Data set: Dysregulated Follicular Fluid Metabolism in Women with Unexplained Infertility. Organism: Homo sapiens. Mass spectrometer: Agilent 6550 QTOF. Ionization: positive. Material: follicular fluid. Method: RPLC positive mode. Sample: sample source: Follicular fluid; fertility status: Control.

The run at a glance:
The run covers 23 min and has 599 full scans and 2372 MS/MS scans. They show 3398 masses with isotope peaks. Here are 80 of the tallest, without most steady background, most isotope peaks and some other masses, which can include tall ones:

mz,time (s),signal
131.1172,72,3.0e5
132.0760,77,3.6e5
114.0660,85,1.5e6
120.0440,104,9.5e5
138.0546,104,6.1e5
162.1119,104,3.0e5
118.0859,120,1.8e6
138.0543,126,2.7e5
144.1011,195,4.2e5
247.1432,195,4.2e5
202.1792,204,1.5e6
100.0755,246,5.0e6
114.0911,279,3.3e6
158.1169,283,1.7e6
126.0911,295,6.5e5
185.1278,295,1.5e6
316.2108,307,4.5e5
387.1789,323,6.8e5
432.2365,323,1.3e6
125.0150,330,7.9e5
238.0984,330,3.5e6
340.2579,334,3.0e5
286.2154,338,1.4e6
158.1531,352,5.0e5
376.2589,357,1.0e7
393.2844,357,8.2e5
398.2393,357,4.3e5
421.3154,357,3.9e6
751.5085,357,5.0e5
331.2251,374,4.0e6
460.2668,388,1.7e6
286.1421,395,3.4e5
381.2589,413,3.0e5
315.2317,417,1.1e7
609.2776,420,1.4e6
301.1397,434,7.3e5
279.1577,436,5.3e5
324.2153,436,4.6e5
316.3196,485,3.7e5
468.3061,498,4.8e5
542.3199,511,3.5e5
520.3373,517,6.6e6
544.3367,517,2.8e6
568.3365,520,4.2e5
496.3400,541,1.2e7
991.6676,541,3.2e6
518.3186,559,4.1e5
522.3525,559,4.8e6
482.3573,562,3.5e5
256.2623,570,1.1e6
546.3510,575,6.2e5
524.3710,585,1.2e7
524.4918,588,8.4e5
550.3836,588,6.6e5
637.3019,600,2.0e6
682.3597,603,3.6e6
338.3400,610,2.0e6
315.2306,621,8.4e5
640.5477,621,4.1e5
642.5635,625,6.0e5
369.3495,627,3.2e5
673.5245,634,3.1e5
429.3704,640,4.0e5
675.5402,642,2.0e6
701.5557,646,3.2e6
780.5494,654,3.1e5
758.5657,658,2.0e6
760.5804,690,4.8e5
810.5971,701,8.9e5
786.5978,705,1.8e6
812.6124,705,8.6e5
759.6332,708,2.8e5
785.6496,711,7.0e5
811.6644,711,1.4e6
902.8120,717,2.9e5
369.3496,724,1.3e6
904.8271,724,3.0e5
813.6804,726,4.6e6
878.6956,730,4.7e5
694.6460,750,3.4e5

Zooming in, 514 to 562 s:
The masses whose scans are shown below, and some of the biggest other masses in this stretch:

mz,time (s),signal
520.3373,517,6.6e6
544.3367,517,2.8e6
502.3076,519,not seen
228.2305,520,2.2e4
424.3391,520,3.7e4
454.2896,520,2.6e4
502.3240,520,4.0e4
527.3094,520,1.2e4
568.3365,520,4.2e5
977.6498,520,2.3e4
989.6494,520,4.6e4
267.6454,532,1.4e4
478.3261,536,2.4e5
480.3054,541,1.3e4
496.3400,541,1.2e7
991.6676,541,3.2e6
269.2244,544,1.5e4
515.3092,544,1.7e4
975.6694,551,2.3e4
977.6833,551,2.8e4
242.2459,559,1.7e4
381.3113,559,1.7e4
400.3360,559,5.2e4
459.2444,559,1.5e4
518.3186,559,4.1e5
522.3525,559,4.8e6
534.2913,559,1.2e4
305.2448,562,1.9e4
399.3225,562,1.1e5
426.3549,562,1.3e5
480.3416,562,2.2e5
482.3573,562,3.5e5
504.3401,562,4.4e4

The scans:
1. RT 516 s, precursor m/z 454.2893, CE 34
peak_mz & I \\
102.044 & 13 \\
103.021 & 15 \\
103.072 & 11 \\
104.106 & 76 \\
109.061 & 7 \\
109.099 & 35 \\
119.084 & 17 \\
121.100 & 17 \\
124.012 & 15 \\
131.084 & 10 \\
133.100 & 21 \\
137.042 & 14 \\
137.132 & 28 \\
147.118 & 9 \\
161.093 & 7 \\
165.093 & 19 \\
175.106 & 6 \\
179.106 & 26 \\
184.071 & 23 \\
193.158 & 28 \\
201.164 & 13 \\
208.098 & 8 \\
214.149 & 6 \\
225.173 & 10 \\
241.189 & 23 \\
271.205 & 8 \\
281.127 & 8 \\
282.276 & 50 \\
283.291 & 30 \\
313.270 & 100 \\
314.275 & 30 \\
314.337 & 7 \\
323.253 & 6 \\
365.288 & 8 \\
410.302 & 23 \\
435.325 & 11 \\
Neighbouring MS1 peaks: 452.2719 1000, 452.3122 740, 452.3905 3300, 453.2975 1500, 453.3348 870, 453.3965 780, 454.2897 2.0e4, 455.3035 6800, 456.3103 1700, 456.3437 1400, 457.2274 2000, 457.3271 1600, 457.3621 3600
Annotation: Composition C21H45NO7P+; not identified further. This scan alone may not settle the call.
Assigned peaks: 104.106: C5H14NO+; 119.084: C9H11+; 121.100: C9H13+; 131.084: C10H11+; 133.100: C10H13+; 137.132: C10H17+; 179.106: C11H15O2+; 193.158: C13H21O+; 271.205: C19H27O+; 282.276: C18H36NO+; 313.270: C19H37O3+; 410.302: C20H45NO5P+

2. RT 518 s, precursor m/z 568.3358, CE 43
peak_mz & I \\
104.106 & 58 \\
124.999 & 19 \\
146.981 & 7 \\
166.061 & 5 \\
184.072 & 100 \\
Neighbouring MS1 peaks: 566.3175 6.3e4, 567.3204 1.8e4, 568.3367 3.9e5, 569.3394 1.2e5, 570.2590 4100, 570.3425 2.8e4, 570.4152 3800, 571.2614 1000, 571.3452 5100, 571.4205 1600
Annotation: Likely formula C30H50NO7P ([M+H]+, ion C30H51NO7P+).
Assigned peaks: 104.106: C5H14NO+; 124.999: C2H6O4P+; 166.061: C5H13NO3P+; 184.072: C5H15NO4P+

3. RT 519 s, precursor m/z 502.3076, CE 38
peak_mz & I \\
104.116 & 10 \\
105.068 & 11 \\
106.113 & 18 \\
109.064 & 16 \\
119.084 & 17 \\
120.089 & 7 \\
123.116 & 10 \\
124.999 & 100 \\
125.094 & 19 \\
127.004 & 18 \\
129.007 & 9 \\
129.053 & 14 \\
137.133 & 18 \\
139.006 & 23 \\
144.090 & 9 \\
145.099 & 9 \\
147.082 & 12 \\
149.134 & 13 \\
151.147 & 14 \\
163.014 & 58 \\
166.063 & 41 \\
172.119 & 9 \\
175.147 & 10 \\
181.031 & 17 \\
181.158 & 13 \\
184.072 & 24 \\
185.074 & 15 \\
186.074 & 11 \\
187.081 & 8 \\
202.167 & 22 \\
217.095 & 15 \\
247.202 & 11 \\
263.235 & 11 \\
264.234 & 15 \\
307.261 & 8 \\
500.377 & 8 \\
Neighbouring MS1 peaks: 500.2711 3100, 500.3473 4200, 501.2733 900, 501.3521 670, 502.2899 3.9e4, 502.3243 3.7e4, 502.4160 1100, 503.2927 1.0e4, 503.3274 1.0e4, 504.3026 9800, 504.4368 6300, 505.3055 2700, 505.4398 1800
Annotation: Fragments with one fitting formula: 151.147 C11H19+, 123.116 C9H15+, 119.084 C9H11+.

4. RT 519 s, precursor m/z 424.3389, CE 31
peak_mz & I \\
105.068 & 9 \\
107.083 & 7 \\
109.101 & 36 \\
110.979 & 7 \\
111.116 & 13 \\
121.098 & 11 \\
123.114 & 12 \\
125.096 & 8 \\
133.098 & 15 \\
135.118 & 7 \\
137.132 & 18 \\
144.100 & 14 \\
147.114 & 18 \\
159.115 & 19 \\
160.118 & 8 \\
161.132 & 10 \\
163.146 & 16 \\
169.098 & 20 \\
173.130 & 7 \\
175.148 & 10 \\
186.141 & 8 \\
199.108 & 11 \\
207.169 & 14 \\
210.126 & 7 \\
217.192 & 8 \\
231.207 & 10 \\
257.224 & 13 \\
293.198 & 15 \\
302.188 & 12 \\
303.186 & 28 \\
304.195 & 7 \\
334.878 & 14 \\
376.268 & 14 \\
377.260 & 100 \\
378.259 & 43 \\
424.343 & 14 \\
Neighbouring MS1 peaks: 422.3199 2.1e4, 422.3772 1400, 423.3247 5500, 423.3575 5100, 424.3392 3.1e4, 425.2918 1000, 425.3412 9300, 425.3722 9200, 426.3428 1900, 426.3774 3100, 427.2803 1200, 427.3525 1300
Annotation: Ion formula probably C25H46NO4+. Some main peaks are unassigned, so the spectrum may be mixed.

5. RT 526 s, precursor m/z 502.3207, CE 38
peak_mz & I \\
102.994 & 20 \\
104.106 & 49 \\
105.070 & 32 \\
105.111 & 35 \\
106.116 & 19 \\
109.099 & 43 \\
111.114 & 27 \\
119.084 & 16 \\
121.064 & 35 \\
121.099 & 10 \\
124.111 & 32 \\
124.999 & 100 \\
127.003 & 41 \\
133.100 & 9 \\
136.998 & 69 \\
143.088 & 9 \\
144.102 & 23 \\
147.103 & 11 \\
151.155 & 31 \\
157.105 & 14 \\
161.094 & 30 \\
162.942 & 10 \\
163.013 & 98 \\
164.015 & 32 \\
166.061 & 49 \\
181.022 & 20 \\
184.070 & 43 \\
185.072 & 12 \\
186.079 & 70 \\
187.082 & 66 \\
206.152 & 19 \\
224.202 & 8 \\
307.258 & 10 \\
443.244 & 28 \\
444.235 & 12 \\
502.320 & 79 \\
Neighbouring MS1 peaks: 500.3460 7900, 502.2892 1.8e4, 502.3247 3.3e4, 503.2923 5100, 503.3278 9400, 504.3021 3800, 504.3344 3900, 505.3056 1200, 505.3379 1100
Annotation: Fragments with one fitting formula: 133.100 C10H13+, 124.111 C8H14N+, 121.064 C8H9O+, 119.084 C9H11+, 105.070 C8H9+, 104.106 C5H14NO+.

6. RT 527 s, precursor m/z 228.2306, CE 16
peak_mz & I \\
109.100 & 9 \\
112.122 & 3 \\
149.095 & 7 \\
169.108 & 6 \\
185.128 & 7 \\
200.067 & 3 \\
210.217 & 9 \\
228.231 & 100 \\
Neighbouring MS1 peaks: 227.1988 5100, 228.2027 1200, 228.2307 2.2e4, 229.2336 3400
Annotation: Ion formula probably C14H30NO+.

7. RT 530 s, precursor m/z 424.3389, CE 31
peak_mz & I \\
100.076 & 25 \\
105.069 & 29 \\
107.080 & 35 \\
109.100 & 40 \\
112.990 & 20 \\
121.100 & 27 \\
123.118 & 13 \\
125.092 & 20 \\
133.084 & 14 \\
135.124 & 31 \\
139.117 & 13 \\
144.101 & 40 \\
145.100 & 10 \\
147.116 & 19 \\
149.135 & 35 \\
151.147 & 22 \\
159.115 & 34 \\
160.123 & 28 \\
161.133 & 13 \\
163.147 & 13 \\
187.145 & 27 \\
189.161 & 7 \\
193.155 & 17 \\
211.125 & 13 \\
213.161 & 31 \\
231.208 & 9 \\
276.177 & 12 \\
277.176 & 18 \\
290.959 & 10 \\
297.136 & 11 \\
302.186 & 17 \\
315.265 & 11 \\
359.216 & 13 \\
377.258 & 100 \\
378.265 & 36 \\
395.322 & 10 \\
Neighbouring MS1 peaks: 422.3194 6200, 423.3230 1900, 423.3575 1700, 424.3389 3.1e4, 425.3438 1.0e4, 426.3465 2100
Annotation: Ion formula probably C25H46NO4+. Some main peaks are unassigned, so the spectrum may be mixed.

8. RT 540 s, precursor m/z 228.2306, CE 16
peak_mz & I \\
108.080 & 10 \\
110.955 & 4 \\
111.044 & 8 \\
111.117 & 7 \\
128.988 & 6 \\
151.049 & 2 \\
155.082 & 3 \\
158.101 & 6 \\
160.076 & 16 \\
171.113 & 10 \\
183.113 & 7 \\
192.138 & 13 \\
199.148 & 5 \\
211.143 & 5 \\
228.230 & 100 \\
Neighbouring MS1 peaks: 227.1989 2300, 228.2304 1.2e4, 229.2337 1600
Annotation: Unknown.

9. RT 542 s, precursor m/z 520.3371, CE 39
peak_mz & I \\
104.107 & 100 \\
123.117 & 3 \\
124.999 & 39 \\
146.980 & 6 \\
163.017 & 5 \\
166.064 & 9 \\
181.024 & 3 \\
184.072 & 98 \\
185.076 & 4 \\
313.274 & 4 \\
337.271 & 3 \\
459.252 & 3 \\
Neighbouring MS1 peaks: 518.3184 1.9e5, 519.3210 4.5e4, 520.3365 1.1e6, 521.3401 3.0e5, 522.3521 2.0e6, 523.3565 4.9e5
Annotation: Likely formula C26H50NO7P ([M+H]+, ion C26H51NO7P+). Likely class: Glycerophospholipids.
Assigned peaks: 104.107: C5H14NO+; 124.999: C2H6O4P+; 166.064: C12H8N+; 184.072: C5H15NO4P+

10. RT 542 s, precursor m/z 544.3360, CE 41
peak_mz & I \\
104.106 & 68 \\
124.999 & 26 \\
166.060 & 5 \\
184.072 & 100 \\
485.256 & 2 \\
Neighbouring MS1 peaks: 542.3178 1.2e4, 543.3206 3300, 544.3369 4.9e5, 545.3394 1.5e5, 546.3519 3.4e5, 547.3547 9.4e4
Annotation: Probably LPC 20:4, C28H50NO7P, as [M+H]+.
Assigned peaks: 104.106: C5H14NO+; 124.999: C2H6O4P+; 184.072: C5H15NO4P+

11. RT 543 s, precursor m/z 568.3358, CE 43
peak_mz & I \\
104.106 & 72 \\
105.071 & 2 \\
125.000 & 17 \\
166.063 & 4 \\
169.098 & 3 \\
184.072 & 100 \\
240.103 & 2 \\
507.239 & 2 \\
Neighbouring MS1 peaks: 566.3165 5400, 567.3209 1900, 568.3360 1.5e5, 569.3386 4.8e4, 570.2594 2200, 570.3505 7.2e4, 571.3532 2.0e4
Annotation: Likely formula C30H50NO7P ([M+H]+, ion C30H51NO7P+).
Assigned peaks: 104.106: C5H14NO+; 125.000: C2H6O4P+; 184.072: C5H15NO4P+

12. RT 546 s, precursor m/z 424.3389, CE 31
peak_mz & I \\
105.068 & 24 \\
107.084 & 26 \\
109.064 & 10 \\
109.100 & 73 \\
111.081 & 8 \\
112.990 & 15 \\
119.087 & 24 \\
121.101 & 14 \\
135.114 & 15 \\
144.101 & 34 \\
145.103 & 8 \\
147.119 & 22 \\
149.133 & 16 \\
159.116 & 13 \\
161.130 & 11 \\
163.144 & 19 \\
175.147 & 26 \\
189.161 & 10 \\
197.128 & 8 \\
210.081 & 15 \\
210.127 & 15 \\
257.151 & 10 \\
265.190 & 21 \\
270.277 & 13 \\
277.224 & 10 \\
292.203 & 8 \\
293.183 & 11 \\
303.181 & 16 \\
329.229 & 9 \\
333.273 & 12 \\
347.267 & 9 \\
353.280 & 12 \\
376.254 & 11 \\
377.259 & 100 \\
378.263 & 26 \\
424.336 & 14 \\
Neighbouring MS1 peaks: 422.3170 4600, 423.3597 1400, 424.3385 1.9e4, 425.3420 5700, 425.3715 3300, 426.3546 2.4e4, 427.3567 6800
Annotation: Ion formula probably C25H46NO4+. Some main peaks are unassigned, so the spectrum may be mixed.

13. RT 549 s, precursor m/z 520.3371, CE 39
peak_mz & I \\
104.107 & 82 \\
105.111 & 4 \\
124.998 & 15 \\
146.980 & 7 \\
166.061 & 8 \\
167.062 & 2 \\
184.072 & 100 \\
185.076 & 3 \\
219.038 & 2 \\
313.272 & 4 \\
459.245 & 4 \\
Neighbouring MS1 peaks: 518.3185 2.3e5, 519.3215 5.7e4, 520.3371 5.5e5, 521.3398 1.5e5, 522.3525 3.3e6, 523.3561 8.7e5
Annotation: Likely formula C26H50NO7P ([M+H]+, ion C26H51NO7P+).
Assigned peaks: 104.107: C5H14NO+; 124.998: C2H6O4P+; 166.061: C5H13NO3P+; 184.072: C5H15NO4P+

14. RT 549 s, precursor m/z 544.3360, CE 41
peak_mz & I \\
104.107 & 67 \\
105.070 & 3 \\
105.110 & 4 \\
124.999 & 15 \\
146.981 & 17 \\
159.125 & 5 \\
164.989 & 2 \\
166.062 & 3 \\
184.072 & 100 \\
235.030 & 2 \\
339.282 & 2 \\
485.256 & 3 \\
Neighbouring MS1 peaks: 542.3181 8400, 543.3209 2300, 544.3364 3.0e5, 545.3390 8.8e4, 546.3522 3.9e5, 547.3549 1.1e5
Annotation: Probably LPC 20:4, C28H50NO7P, as [M+H]+.
Assigned peaks: 104.107: C5H14NO+; 124.999: C2H6O4P+; 184.072: C5H15NO4P+

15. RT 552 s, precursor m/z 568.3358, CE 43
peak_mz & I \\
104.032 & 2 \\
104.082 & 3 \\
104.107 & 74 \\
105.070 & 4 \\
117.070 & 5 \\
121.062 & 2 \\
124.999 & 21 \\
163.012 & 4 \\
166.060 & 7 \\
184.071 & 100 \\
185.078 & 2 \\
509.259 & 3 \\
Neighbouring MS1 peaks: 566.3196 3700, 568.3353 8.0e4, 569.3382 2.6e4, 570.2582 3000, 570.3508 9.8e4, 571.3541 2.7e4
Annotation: Likely formula C30H50NO7P ([M+H]+, ion C30H51NO7P+).
Assigned peaks: 104.107: C5H14NO+; 105.070: C8H9+; 117.070: C9H9+; 124.999: C2H6O4P+; 184.071: C5H15NO4P+

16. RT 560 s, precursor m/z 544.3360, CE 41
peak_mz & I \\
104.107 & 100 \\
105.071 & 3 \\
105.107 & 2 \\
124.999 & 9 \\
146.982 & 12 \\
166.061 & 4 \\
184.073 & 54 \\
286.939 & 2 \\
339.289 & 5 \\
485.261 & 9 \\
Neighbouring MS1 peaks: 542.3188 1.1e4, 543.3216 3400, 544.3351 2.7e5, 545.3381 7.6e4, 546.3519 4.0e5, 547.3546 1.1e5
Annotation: [M+Na]+ of LPC 18:1, C26H52NO7P. Another ion of the same compound would help confirm this.
Assigned peaks: 104.107: C5H14NO+; 485.261: C23H43NaO7P+

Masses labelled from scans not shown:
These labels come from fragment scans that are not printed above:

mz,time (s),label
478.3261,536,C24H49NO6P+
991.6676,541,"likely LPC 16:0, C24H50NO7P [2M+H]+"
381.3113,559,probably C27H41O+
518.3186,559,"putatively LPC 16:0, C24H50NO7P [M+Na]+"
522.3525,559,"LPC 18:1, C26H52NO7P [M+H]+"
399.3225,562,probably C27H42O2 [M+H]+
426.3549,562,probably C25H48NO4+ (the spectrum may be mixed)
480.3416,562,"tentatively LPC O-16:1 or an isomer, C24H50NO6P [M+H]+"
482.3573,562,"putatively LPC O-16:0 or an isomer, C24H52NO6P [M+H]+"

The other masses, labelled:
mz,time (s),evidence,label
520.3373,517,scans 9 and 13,probably C26H50NO7P [M+H]+
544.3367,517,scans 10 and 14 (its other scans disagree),"likely LPC 20:4, C28H50NO7P [M+H]+"
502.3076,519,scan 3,not assigned
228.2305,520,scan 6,tentatively C14H30NO+
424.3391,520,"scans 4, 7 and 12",tentatively C25H46NO4+ (the spectrum may be mixed)
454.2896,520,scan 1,probably C21H45NO7P+
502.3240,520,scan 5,not assigned
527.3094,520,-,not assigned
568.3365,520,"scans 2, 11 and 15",probably C30H50NO7P [M+H]+
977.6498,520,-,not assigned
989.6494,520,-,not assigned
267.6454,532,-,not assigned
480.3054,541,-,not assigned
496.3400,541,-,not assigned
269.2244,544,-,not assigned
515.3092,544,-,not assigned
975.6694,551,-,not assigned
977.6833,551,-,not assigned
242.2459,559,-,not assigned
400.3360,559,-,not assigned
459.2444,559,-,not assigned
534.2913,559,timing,probably [M+K]+ of the molecule that gives 518.3186 (putatively LPC 16:0)
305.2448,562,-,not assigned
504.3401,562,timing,probably [M+Na]+ of the molecule that gives 482.3573 (putatively LPC O-16:0 or an isomer)

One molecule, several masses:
- At 559 s, 2 masses probably come from one molecule, putatively LPC 16:0 (C24H50NO7P): 518.3186 [M+Na]+ and 534.2913 [M+K]+.
- At 562 s, 2 masses probably come from one molecule, putatively LPC O-16:0 or an isomer (C24H52NO6P): 482.3573 [M+H]+ and 504.3401 [M+Na]+.